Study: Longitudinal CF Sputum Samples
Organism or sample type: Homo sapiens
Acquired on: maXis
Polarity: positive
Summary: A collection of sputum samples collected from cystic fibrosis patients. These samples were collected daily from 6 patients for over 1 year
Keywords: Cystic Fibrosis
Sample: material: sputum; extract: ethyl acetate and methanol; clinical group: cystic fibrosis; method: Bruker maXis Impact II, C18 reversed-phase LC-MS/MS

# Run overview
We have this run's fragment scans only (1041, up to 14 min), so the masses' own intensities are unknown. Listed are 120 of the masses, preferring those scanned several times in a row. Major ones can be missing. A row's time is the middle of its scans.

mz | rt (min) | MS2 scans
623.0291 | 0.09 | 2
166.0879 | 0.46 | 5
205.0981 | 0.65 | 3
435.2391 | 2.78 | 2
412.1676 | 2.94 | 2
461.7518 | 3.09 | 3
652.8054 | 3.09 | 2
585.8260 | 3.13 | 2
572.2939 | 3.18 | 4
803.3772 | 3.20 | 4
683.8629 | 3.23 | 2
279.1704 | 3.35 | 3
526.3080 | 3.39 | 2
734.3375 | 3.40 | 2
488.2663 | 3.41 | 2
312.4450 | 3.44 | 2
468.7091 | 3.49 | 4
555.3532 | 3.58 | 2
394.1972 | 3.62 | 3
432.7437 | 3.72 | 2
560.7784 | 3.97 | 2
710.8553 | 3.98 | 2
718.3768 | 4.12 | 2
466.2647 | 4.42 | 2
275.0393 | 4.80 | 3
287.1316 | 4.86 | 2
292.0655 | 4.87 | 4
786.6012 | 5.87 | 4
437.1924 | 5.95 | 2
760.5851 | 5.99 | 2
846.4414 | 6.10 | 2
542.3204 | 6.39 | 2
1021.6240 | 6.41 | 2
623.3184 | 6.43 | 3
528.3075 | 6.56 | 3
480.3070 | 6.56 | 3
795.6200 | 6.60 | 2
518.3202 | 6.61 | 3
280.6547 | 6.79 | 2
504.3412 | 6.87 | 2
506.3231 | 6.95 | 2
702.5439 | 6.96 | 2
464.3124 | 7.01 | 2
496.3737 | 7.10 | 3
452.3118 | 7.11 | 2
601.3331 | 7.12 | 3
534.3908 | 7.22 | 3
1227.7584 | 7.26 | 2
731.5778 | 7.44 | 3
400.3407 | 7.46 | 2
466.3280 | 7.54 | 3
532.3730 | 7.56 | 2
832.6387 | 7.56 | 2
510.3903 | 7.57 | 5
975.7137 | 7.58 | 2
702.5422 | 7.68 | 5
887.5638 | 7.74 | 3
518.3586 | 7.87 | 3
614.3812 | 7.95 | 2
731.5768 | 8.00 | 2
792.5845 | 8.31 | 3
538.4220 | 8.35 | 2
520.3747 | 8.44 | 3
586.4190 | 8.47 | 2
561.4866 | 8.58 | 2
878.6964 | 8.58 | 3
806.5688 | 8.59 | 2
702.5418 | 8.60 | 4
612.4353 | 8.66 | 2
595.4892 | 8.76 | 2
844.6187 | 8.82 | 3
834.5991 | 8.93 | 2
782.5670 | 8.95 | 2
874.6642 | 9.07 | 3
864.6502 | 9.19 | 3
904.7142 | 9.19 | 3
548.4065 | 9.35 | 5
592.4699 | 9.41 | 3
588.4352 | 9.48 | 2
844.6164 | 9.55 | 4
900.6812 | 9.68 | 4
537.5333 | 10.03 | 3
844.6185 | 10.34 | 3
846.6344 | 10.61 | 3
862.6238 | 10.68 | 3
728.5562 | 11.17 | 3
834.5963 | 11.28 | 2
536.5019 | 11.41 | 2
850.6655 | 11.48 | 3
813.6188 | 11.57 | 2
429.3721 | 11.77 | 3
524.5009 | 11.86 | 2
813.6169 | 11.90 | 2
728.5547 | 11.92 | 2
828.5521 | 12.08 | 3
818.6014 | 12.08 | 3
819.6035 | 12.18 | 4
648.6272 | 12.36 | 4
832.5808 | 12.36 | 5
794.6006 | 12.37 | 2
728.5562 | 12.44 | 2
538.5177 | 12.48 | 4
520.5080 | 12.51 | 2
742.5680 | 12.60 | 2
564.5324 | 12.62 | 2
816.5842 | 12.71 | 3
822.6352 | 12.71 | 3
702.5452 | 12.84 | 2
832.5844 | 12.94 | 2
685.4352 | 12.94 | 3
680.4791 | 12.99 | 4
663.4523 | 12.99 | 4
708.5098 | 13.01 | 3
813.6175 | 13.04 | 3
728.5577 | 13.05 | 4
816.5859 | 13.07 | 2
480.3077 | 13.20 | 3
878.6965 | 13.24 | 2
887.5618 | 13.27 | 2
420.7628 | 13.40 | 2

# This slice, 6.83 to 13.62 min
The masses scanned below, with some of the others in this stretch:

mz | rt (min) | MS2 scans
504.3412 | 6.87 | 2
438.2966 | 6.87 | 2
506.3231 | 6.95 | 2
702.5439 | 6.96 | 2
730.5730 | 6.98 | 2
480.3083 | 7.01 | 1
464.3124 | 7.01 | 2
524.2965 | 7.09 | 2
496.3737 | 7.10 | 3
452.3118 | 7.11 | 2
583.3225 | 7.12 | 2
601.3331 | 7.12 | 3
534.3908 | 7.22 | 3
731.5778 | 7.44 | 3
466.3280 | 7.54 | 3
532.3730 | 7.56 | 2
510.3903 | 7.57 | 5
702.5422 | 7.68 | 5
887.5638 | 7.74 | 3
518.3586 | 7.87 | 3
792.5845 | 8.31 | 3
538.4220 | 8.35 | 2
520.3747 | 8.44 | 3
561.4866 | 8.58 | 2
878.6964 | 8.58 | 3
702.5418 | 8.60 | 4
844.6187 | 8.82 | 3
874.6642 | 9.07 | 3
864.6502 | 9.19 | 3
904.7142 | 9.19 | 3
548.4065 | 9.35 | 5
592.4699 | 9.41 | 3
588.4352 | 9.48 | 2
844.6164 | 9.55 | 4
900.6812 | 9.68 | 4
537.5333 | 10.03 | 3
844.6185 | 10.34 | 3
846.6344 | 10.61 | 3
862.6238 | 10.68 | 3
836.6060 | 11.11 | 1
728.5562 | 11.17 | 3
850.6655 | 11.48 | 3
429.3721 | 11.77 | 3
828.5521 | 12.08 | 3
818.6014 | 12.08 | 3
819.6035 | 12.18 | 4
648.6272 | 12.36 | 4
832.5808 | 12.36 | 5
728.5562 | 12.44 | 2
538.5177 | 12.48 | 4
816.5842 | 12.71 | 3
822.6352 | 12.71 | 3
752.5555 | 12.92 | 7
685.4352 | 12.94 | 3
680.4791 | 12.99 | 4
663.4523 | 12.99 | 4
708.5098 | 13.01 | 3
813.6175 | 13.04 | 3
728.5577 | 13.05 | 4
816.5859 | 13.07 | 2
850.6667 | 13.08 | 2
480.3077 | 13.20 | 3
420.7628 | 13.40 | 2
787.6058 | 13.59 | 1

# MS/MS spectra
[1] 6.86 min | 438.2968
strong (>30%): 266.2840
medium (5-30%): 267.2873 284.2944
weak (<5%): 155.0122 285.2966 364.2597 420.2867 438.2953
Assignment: C21H44NO6P, seen as [M+H]+: LPE O-16:1.
Annotated peaks: 438.2953 precursor; 420.2867 C21H43NO5P+ (loss of H2O); 364.2597 C18H39NO4P+ (loss of C3H6O2); 284.2944 C18H38NO+; 266.2840 C18H36N+

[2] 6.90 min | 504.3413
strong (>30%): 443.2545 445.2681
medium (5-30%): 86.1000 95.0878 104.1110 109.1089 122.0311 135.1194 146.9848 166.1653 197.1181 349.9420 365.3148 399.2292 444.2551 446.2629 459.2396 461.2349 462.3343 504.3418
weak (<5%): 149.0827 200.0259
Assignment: A weak lead: LPC O-16:0, C24H52NO6P, [M+Na]+. Estimated probability 0.58.
Annotated peaks: 504.3418 precursor; 446.2629 C20H42NNaO6P+ (loss of C4H10); 445.2681 C21H43NaO6P+ (loss of C3H9N); 197.1181 C11H17O3+; 146.9848 C4H4O4P+

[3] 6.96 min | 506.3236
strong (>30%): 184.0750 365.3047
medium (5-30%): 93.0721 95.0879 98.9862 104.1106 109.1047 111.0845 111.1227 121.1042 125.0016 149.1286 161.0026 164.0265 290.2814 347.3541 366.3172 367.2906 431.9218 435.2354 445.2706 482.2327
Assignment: Ion formula C25H49NO7P+; adduct and structure open. Estimated probability 0.93. Class: Glycerophospholipids.
Annotated peaks: 445.2706 C23H42O6P+ (loss of C2H7NO); 365.3047 C23H41O3+; 184.0750 C12H10NO+

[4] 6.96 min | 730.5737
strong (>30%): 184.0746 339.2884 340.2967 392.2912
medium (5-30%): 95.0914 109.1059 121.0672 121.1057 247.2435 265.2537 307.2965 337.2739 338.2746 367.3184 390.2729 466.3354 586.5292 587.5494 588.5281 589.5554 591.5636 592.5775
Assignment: Ion formula C41H81NO7P+; adduct and structure open. Estimated probability 0.99.
Annotated peaks: 589.5554 C39H73O3+; 586.5292 C35H73NO3P+; 392.2912 C20H43NO4P+; 339.2884 C21H39O3+; 337.2739 C21H37O3+; 265.2537 C18H33O+; 247.2435 C18H31+; 184.0746 C12H10NO+

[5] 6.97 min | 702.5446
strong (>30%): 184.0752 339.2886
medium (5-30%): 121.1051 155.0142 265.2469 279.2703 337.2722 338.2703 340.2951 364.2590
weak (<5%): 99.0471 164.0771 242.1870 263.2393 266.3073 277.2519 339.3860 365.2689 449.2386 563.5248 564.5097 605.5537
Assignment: Ion formula C39H77NO7P+; adduct and structure open. Estimated probability 0.96.
Annotated peaks: 364.2590 C18H39NO4P+; 339.2886 C21H39O3+; 338.2703 C20H36NO3+; 337.2722 C21H37O3+; 184.0752 C12H10NO+

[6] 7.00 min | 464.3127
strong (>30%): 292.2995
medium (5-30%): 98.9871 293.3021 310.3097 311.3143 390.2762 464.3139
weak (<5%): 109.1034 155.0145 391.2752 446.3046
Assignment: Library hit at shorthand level: LPE O-18:2 | C23H46NO6P | [M+H]+.
Annotated peaks: 464.3139 precursor; 446.3046 C23H45NO5P+ (loss of H2O); 390.2762 C20H41NO4P+ (loss of C3H6O2); 310.3097 C20H40NO+; 292.2995 C20H38N+

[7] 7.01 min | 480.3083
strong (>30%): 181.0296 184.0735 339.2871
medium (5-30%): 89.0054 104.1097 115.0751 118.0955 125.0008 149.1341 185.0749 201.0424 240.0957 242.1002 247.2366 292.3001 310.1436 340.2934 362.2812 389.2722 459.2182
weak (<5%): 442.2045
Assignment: Ion formula C23H47NO7P+; adduct and structure open. Estimated probability 0.99.
Annotated peaks: 362.2812 C19H41NO3P+; 292.3001 C20H38N+; 184.0735 C5H15NO4P+; 125.0008 C2H6O4P+; 115.0751 C6H11O2+

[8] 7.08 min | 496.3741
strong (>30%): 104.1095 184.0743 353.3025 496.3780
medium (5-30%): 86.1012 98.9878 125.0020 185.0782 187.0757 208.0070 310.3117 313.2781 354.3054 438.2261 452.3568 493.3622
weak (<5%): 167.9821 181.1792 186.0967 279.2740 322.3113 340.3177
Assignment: Likely formula C25H54NO6P ([M+H]+, ion C25H55NO6P+). This scan alone may not settle the call. Estimated probability 0.76.
Possible structures for C25H54NO6P [M+H]+ (probability): 0.08 1-O-hexadecyl-2-C-methyl-3-phosphatidylcholine, CCCCCCCCCCCCCCCCOCC(C)(O)COP(=O)([O-])OCC[N+](C)(C)C; 0.04 1-O-Hexadecyl-2-O-methyl-rac-glycero-3-phosphocholine, CCCCCCCCCCCCCCCCOCC(COP(=O)([O-])OCC[N+](C)(C)C)OC; 0.88 none of these
Annotated peaks: 496.3780 precursor; 310.3117 C20H40NO+; 184.0743 C5H15NO4P+

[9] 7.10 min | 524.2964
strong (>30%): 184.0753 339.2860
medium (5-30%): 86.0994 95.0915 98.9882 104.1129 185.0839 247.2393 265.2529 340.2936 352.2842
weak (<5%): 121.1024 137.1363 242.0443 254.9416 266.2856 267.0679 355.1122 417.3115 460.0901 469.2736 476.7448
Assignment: Likely formula C24H46NO9P ([M+H]+, ion C24H47NO9P+). This scan alone may not settle the call. Estimated probability 0.88.
Annotated peaks: 417.3115 C23H46O4P+; 352.2842 C21H38NO3+; 266.2856 C18H36N+; 265.2529 C18H33O+; 184.0753 C12H10NO+

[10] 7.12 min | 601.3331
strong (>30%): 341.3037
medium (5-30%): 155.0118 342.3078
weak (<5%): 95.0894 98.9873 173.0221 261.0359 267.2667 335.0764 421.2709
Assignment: A weak lead: LPI 18:0, C27H53O12P, [M+H]+. Estimated probability 0.70.
Annotated peaks: 341.3037 C21H41O3+; 261.0359 C6H14O9P+

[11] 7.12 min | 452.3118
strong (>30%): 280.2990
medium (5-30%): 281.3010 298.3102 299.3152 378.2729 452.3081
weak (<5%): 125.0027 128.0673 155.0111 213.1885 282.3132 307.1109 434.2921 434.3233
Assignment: A weak lead: LPE O-17:1, C22H46NO6P, [M+H]+. This scan alone may not settle the call. Estimated probability 0.69.
Annotated peaks: 298.3102 C19H40NO+; 280.2990 C19H38N+; 155.0111 C3H8O5P+

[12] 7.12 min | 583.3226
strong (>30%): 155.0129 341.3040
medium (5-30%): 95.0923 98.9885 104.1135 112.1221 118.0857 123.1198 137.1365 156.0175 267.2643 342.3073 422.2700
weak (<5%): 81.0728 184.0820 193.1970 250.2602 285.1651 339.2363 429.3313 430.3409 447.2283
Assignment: Comes out with scan 10, and together they fit one molecule, C27H53O12P, as [M+H]+ there and [M+H-H2O]+ here. Going by this scan only: Best ion formula, uncertain: C32H48NaO8+. This scan alone may not settle the call. Estimated probability 0.79.
Annotated peaks: 341.3040 C21H41O3+; 339.2363 C16H35O7+; 285.1651 C22H21+

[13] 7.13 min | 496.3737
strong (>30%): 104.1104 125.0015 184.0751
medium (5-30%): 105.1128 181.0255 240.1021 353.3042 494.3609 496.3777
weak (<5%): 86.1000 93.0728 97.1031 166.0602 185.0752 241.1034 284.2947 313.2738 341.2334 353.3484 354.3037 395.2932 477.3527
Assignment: Ion formula C25H55NO6P+; adduct and structure open. This scan alone may not settle the call.

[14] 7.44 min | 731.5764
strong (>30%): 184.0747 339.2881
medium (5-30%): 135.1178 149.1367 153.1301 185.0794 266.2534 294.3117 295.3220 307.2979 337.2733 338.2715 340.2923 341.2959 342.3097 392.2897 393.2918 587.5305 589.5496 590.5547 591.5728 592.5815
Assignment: Ion formula C41H81NO7P+; adduct and structure open. The selected precursor is its M+1 isotope peak. Estimated probability 0.98.

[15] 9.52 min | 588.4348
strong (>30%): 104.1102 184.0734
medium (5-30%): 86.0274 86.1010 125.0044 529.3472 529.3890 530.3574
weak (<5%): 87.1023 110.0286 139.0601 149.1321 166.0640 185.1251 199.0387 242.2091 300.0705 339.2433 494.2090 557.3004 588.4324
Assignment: Best ion formula, uncertain: C30H64NNaO6P+. This ion alone may not settle the call. Much of the strong signal is not assigned to this ion.

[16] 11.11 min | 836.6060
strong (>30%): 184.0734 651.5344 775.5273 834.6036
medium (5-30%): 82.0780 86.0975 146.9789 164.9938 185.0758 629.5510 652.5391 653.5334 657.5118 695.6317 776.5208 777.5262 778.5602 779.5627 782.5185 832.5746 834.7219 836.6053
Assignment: A weak lead: PC 40:6, C48H84NO8P, [M+H]+. The selected precursor is its M+2 isotope peak. Estimated probability 0.63.

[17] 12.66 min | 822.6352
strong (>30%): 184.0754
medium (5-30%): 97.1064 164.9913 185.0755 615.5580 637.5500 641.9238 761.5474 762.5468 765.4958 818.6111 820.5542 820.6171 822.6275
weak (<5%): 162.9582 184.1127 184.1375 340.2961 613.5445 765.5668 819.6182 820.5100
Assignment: Lipid PC O-40:5 (C48H88NO7P, [M+H]+); chains and positions are not fixed. Estimated probability 0.91.
Annotated peaks: 822.6275 precursor; 637.5500 C36H78O6P+; 184.1127 C13H14N+; 184.0754 C12H10NO+

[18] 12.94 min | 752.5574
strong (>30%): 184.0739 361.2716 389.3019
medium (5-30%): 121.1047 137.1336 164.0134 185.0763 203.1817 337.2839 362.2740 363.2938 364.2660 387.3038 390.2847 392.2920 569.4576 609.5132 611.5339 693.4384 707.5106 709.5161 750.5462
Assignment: Ion formula C43H79NO7P+; adduct and structure open. Estimated probability 0.99.
Annotated peaks: 709.5161 C41H74O7P+ (loss of C2H5N); 392.2920 C20H43NO4P+; 363.2938 C26H37N+•; 361.2716 C23H37O3+; 184.0739 C5H15NO4P+

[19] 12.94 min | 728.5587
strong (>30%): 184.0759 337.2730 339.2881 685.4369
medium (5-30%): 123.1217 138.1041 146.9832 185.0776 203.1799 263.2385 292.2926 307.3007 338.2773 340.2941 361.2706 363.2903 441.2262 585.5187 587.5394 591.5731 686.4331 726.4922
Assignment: Ion formula C41H79NO7P+; adduct and structure open. Estimated probability 0.93. Class: Glycerophospholipids.
Annotated peaks: 591.5731 C39H75O3+; 587.5394 C39H71O3+; 363.2903 C23H39O3+; 339.2881 C21H39O3+; 337.2730 C21H37O3+; 307.3007 C21H39O+; 263.2385 C18H31O+; 203.1799 C15H23+; 184.0759 C12H10NO+

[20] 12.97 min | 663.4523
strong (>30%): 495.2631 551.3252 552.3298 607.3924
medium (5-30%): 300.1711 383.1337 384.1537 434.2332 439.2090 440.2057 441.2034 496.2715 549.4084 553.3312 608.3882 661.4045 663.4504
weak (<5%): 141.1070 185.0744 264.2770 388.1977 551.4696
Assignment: [M+H]+, C42H63O4P, c1c(C(C)(C)C)ccc(OP(=O)(Oc2ccc(C(C)(C)C)cc2C(C)(C)C)Oc2ccc(C(C)(C)C)cc2C(C)(C)C)c1C(C)(C)C, Tris(2,4-di-tert-butylphenyl)phosphate [level 2].
Annotated peaks: 663.4504 precursor; 607.3924 C38H56O4P+ (loss of C4H8); 551.3252 C34H48O4P+; 496.2715 C30H41O4P+•; 495.2631 C30H40O4P+

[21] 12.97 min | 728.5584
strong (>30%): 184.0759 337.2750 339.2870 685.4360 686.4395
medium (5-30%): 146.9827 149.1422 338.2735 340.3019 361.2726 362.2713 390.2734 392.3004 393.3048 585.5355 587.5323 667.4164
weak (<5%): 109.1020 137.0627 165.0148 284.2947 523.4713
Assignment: Ion formula C41H79NO7P+; adduct and structure open. Estimated probability 0.93. Class: Glycerophospholipids.
Annotated peaks: 585.5355 C36H74O3P+; 523.4713 C33H63O4+; 362.2713 C22H36NO3+; 361.2726 C23H37O3+; 340.3019 C24H38N+; 337.2750 C21H37O3+; 284.2947 C18H38NO+; 184.0759 C12H10NO+; 109.1020 C8H13+

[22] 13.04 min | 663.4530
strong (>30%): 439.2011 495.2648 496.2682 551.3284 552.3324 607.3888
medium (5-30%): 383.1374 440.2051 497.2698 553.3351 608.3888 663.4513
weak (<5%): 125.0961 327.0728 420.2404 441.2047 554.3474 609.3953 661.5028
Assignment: Level 2: Tris(2,4-di-tert-butylphenyl)phosphate | C42H63O4P | [M+H]+ | CC(C)(C)c1ccc(OP(=O)(Oc2ccc(C(C)(C)C)cc2C(C)(C)C)Oc2ccc(C(C)(C)C)cc2C(C)(C)C)c(C(C)(C)C)c1 Isomers are not excluded.
Annotated peaks: 663.4513 precursor; 607.3888 C38H56O4P+ (loss of C4H8); 551.3284 C34H48O4P+; 495.2648 C30H40O4P+; 439.2011 C26H32O4P+

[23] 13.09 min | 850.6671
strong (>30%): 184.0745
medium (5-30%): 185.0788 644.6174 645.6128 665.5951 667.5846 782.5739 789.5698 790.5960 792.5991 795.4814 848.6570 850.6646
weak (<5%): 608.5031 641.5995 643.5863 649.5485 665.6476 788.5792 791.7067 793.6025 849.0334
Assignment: ether phosphatidylcholine; PC O-42:5; C50H92NO7P; [M+H]+.
Annotated peaks: 850.6646 precursor; 608.5031 C33H71NO6P+; 184.0745 C5H15NO4P+

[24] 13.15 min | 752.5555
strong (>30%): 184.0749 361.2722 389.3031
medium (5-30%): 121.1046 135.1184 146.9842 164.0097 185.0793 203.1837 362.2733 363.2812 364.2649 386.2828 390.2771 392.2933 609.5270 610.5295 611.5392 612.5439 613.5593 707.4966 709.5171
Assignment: Ion formula C43H79NO7P+; adduct and structure open. Estimated probability 0.99. Class: Glycerophospholipids.
Annotated peaks: 709.5171 C41H74O7P+ (loss of C2H5N); 613.5593 C41H73O3+; 611.5392 C41H71O3+; 610.5295 C37H73NO3P+; 609.5270 C41H69O3+; 389.3031 C25H41O3+; 364.2649 C25H34NO+; 361.2722 C23H37O3+; 184.0749 C12H10NO+; 146.9842 C4H4O4P+

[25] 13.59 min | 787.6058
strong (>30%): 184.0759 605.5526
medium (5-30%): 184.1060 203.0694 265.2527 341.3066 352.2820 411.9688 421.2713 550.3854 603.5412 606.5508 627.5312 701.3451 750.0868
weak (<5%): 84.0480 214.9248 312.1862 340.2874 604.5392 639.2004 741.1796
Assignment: Best ion formula, uncertain: C44H85NO8P+. The selected precursor is its M+1 isotope peak. Estimated probability 0.67.

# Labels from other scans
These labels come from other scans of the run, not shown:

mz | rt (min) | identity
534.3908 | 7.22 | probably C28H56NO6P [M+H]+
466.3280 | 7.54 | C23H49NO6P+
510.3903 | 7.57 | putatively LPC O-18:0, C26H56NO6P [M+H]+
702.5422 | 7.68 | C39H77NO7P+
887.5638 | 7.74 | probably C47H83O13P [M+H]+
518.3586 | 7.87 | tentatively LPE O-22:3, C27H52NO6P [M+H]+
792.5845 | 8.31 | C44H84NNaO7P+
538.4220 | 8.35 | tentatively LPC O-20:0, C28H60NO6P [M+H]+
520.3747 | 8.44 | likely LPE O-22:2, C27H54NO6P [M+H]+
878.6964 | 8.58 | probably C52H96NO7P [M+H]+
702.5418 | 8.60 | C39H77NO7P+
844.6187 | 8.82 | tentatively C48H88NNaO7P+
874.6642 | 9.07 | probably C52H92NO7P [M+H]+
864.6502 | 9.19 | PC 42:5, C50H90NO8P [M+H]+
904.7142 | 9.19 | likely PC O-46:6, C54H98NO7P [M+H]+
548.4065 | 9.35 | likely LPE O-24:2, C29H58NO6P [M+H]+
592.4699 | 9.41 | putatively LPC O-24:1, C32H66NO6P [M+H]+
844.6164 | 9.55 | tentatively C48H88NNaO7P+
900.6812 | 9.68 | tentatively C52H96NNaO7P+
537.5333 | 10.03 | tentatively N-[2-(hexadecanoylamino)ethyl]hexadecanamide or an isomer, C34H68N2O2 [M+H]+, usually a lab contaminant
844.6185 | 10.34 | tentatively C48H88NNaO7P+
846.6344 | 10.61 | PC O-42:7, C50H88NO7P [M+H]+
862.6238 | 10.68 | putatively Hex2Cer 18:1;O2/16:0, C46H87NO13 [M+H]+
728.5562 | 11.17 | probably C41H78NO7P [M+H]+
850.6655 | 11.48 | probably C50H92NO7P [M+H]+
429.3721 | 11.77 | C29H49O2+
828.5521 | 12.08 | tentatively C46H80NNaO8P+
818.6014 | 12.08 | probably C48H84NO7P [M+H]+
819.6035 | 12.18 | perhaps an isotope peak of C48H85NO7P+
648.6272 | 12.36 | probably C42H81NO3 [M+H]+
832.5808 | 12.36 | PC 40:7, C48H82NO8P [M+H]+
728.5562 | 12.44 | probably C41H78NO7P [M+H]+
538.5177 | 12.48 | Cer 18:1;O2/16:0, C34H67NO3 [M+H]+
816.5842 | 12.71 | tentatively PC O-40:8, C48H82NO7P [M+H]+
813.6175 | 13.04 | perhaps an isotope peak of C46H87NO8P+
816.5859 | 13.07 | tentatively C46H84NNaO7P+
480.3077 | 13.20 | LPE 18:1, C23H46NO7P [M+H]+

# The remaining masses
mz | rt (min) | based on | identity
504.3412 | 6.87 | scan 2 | tentatively LPC O-16:0, C24H52NO6P [M+Na]+
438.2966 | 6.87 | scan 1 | putatively LPE O-16:1, C21H44NO6P [M+H]+
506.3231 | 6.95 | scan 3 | C25H49NO7P+
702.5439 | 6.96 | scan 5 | C39H77NO7P+
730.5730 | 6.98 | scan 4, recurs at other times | C41H81NO7P+ (perhaps background, or a peak's tail)
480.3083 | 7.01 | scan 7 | C23H47NO7P+
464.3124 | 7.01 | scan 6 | putatively LPE O-18:2, C23H46NO6P [M+H]+
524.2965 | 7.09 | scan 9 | probably C24H46NO9P [M+H]+
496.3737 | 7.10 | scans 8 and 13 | probably C25H54NO6P [M+H]+
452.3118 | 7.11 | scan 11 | tentatively LPE O-17:1, C22H46NO6P [M+H]+
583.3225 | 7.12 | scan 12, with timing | tentatively C32H48NaO8+, though it may just be [M+H-H2O]+ of the molecule that gives 601.3331 (tentatively LPI 18:0)
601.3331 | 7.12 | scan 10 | tentatively LPI 18:0, C27H53O12P [M+H]+
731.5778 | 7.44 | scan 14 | perhaps an isotope peak of C41H81NO7P+
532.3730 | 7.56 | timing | probably [M+Na]+ of the molecule that gives 510.3903 (putatively LPC O-18:0)
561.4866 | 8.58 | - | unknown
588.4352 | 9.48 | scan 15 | tentatively C30H64NNaO6P+ (the spectrum may be mixed)
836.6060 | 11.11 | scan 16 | perhaps an isotope peak of C48H85NO8P+
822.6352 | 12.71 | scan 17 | PC O-40:5, C48H88NO7P [M+H]+
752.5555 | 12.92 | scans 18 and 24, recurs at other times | C43H79NO7P+ (perhaps background, or a peak's tail)
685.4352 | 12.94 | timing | probably [M+Na]+ of the molecule that gives 663.4523 (putatively Tris(2,4-di-tert-butylphenyl)phosphate), usually a lab contaminant
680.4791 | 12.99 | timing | probably [M+NH4]+ of the molecule that gives 663.4523 (putatively Tris(2,4-di-tert-butylphenyl)phosphate), usually a lab contaminant
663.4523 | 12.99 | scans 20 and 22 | putatively Tris(2,4-di-tert-butylphenyl)phosphate, C42H63O4P [M+H]+, usually a lab contaminant
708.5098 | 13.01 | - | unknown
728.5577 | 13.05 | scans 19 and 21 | C41H79NO7P+
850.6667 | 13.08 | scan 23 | PC O-42:5, C50H92NO7P [M+H]+
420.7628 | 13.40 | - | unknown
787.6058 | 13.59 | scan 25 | perhaps an isotope peak of C44H85NO8P+

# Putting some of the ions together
- At 7.57 min, 2 masses probably come from one molecule, putatively LPC O-18:0 (C26H56NO6P): 510.3903 [M+H]+ and 532.3730 [M+Na]+.
- At 12.99 min, 3 masses probably come from one molecule, putatively Tris(2,4-di-tert-butylphenyl)phosphate (C42H63O4P), usually a lab contaminant: 663.4523 [M+H]+, 685.4352 [M+Na]+ and 680.4791 [M+NH4]+.